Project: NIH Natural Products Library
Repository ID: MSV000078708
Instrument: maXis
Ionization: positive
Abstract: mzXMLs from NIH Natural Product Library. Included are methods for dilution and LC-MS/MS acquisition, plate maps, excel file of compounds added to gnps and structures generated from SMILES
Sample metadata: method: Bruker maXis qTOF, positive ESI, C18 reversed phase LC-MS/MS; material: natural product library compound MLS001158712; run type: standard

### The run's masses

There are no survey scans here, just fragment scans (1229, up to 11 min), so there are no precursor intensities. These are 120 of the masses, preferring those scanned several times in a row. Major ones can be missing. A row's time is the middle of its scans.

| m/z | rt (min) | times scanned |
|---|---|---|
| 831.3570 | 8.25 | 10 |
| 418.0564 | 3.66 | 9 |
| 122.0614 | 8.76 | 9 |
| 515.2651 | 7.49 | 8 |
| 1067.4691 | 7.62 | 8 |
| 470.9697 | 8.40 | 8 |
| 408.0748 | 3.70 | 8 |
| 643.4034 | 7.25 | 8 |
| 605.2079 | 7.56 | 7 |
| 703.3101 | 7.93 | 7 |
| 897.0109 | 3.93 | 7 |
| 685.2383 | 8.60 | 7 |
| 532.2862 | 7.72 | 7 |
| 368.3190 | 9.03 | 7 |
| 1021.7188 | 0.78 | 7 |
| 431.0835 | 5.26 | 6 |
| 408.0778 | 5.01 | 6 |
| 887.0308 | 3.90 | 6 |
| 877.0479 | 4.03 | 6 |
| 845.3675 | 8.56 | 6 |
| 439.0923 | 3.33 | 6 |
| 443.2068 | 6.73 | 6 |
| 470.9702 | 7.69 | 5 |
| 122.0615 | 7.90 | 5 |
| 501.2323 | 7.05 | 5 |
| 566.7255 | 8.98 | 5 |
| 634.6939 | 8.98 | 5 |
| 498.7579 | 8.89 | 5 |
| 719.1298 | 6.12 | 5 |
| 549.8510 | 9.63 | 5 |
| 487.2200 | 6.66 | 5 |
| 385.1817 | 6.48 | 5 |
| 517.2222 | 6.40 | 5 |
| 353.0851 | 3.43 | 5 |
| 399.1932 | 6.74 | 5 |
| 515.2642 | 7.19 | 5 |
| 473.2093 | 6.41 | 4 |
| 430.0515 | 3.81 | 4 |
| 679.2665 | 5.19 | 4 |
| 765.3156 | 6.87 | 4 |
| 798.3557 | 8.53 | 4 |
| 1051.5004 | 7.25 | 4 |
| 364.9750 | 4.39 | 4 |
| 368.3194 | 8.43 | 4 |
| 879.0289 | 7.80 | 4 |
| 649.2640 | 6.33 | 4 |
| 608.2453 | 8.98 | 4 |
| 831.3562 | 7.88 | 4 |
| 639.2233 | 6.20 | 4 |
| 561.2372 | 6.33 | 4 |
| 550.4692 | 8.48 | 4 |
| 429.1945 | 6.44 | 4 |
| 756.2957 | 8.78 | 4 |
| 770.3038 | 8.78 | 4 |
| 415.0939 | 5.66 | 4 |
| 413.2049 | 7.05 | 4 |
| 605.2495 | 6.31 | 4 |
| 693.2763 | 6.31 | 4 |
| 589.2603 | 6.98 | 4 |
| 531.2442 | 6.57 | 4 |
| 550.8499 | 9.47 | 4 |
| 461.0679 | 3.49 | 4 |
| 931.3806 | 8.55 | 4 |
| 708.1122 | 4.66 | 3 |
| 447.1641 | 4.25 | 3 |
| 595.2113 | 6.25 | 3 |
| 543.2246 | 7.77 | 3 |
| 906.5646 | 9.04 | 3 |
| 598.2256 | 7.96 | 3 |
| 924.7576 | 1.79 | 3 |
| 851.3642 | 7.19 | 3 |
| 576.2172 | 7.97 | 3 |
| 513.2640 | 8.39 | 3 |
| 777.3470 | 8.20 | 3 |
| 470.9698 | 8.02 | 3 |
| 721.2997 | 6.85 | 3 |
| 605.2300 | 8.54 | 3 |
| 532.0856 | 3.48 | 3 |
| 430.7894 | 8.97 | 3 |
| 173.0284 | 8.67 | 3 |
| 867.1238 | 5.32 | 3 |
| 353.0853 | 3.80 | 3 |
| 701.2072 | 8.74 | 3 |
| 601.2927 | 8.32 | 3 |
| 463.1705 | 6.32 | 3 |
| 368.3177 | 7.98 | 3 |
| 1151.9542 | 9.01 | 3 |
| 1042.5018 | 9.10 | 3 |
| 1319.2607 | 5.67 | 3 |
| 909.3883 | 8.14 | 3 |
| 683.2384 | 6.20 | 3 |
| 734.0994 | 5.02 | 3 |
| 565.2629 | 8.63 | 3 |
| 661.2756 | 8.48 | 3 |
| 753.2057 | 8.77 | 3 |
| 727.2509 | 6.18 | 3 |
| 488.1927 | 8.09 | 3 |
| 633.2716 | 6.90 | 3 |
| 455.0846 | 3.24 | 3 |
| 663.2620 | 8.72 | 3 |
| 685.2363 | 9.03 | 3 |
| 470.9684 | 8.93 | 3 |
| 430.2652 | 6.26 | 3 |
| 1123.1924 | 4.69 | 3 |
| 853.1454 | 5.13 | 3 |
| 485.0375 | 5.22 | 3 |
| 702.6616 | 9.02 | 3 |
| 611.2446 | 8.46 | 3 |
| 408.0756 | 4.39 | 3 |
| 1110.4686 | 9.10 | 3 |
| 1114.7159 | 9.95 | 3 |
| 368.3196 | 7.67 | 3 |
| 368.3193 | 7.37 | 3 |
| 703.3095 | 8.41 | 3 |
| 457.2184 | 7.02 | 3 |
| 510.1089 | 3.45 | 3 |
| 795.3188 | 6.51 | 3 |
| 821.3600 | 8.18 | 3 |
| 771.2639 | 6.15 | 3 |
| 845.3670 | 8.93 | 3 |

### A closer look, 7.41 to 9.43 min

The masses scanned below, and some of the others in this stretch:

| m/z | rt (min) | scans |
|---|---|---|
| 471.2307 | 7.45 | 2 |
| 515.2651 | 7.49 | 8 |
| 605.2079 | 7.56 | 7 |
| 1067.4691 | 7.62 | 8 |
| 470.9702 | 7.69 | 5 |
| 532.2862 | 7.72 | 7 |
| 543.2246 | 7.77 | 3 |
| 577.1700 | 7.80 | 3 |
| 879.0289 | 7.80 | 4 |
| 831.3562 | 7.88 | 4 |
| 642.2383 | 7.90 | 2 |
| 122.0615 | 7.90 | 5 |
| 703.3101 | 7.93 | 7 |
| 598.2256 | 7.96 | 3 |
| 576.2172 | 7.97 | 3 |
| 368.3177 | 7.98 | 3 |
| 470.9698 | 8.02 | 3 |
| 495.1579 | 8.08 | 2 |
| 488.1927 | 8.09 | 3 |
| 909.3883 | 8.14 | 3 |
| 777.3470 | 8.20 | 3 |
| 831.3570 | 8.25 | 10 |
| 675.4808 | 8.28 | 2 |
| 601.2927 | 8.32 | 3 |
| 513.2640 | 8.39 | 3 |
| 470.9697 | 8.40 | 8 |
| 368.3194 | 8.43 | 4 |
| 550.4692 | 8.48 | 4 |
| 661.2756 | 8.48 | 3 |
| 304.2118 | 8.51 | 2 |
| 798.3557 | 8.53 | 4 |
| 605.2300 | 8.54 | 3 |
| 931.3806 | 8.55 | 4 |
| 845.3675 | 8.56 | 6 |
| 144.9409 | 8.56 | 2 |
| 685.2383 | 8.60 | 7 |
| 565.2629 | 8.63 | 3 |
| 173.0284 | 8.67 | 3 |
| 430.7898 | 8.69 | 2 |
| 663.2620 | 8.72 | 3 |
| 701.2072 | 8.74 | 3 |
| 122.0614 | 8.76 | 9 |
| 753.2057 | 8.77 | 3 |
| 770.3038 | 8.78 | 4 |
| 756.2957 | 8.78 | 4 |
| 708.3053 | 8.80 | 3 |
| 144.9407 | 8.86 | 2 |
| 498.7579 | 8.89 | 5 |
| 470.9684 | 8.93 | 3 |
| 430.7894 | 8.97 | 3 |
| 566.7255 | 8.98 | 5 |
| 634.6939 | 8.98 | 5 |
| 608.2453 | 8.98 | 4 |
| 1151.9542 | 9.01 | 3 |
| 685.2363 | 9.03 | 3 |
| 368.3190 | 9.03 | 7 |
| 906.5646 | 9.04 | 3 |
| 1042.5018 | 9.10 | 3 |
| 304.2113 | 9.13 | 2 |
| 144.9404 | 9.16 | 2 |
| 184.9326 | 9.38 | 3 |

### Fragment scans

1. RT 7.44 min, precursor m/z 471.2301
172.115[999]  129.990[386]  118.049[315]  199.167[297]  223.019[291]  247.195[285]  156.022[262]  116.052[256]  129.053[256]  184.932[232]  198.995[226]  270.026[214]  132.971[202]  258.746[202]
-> Small ions: 118.049 C4H8NO3+.

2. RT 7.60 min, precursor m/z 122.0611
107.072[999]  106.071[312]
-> Best ion formula, uncertain: C7H8NO+. A better scan would help confirm this. Some main peaks are unassigned, so the spectrum may be mixed.

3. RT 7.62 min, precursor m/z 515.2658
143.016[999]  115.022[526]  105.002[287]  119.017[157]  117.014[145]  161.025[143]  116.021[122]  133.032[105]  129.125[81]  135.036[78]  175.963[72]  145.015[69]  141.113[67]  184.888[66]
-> No confident match or formula.

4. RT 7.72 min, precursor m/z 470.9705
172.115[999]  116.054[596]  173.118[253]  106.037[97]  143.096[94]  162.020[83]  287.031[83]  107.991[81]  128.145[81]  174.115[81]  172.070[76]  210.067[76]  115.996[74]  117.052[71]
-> Small ions: 128.145 C8H18N+.

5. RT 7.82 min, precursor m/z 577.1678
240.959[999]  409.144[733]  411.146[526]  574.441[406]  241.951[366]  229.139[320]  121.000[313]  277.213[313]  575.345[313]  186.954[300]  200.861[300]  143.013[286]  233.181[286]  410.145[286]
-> No annotation.

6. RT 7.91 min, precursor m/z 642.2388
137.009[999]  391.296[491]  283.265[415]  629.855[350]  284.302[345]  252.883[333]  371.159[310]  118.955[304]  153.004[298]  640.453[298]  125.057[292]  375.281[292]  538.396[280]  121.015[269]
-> Best ion formula, uncertain: C29H40NO15+.

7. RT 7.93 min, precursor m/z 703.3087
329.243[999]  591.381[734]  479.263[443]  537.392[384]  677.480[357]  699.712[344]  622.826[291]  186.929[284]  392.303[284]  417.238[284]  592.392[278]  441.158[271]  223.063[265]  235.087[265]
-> No confident match or formula.

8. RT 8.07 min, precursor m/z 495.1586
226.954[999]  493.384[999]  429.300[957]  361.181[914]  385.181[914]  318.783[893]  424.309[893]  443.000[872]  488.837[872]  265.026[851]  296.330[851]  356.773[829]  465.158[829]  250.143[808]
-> Best ion formula, uncertain: C26H27N2O6S+.

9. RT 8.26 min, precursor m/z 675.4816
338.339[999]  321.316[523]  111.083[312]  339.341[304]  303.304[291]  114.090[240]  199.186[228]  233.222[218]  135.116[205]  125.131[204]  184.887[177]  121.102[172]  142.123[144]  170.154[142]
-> Small ions: 125.131 C9H17+.

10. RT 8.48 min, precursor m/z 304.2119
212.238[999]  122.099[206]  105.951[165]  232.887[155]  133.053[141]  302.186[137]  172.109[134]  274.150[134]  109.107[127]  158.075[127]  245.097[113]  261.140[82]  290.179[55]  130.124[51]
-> Ranked ion formulas (unconfirmed): C15H30NO5+, score 0.10.

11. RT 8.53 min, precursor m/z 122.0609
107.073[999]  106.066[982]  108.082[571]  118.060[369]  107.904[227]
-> Best ion formula, uncertain: C7H8NO+. A better scan would help confirm this. Some main peaks are unassigned, so the spectrum may be mixed.

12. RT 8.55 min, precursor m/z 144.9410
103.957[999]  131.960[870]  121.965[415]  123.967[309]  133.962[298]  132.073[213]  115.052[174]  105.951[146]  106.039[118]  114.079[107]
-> Likely inorganic or metal-containing ion.

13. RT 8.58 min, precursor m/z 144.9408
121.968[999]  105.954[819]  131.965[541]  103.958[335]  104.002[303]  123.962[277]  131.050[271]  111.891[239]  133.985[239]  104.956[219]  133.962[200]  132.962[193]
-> Likely inorganic or metal-containing ion. A better scan would help confirm this.

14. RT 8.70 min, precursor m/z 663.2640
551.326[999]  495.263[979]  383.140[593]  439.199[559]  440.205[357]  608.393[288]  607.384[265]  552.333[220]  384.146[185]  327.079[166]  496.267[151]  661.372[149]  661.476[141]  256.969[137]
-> Unassigned.

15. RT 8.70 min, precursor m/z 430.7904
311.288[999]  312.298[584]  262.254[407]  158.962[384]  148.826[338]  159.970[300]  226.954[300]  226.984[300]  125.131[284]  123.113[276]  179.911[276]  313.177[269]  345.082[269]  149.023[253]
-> Small ions: 125.131 C9H17+.

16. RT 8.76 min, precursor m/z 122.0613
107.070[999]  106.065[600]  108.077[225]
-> Best ion formula, uncertain: C7H8NO+. A better scan would help confirm this. Some main peaks are unassigned, so the spectrum may be mixed.

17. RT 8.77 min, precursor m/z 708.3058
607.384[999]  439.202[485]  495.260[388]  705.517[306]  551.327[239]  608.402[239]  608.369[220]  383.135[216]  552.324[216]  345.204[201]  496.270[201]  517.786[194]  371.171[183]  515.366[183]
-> Best ion formula, uncertain: C31H50NO17+.

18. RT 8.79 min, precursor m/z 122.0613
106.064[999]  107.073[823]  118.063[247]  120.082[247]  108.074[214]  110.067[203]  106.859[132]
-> Best ion formula, uncertain: C7H8NO+. A better scan would help confirm this. Some main peaks are unassigned, so the spectrum may be mixed.

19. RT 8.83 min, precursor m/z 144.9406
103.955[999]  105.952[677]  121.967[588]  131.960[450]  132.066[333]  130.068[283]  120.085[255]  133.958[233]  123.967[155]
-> Likely inorganic or metal-containing ion.

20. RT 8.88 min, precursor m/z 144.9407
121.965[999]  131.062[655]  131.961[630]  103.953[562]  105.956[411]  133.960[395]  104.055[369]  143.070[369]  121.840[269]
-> Likely inorganic or metal-containing ion.

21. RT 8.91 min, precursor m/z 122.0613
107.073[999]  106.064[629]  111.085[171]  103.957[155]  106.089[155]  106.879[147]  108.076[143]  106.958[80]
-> Best ion formula, uncertain: C7H8NO+. A better scan would help confirm this. Some main peaks are unassigned, so the spectrum may be mixed.

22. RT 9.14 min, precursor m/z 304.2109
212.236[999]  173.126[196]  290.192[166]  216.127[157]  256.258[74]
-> Ranked ion formulas (unconfirmed): C15H30NO5+, score 0.15.

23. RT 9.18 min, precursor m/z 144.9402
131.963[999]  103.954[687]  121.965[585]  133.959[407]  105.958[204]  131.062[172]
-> Likely inorganic or metal-containing ion.

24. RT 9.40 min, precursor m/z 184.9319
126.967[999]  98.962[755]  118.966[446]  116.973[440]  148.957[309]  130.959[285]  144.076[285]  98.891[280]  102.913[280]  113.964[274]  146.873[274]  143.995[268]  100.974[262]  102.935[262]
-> Neutral losses: HCl to 148.957.

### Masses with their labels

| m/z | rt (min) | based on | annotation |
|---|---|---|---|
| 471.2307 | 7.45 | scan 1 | unknown |
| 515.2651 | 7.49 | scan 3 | unknown |
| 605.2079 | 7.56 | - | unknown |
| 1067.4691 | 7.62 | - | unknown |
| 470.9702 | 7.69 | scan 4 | unknown |
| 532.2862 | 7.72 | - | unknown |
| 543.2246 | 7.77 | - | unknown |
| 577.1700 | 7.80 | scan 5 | unknown |
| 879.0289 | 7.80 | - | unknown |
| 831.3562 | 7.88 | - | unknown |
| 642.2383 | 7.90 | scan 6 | tentatively C29H40NO15+ |
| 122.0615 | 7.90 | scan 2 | tentatively C7H8NO+ (the spectrum may be mixed) |
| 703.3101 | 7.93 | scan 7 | unknown |
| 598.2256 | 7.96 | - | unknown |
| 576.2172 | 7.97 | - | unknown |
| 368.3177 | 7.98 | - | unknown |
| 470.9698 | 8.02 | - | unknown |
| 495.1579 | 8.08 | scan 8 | tentatively C26H27N2O6S+ |
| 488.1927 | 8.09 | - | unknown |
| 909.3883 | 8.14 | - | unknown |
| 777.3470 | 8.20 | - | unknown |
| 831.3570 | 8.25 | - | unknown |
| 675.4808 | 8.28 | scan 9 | unknown |
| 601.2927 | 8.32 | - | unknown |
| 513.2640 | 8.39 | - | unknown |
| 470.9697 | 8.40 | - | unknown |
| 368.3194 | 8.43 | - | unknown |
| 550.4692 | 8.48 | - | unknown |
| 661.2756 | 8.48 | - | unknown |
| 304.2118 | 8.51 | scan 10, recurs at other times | unknown (perhaps background, or a peak's tail) |
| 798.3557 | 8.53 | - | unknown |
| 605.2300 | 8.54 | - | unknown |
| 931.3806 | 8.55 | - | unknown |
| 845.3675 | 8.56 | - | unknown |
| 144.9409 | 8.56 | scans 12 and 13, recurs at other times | probably an inorganic or metal-containing ion (perhaps background, or a peak's tail) |
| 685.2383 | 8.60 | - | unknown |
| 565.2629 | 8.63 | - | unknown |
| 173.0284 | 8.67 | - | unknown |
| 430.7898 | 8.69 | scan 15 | unknown |
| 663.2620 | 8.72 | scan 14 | unknown |
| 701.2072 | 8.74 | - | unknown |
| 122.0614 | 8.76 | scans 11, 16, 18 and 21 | tentatively C7H8NO+ (the spectrum may be mixed) |
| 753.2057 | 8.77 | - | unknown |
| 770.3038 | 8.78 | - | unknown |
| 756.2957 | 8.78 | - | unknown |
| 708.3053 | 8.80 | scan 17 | tentatively C31H50NO17+ |
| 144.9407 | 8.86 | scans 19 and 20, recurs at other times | probably an inorganic or metal-containing ion (perhaps background, or a peak's tail) |
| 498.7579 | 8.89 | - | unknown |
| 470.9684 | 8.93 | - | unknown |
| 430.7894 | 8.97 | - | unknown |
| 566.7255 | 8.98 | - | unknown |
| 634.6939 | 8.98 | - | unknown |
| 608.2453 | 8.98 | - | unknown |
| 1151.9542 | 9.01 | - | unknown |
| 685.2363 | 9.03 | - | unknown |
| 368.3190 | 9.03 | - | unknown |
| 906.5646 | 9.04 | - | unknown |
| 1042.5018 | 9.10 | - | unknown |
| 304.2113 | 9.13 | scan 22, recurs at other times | unknown (perhaps background, or a peak's tail) |
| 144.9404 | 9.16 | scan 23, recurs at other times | probably an inorganic or metal-containing ion (perhaps background, or a peak's tail) |
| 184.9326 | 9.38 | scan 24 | unknown |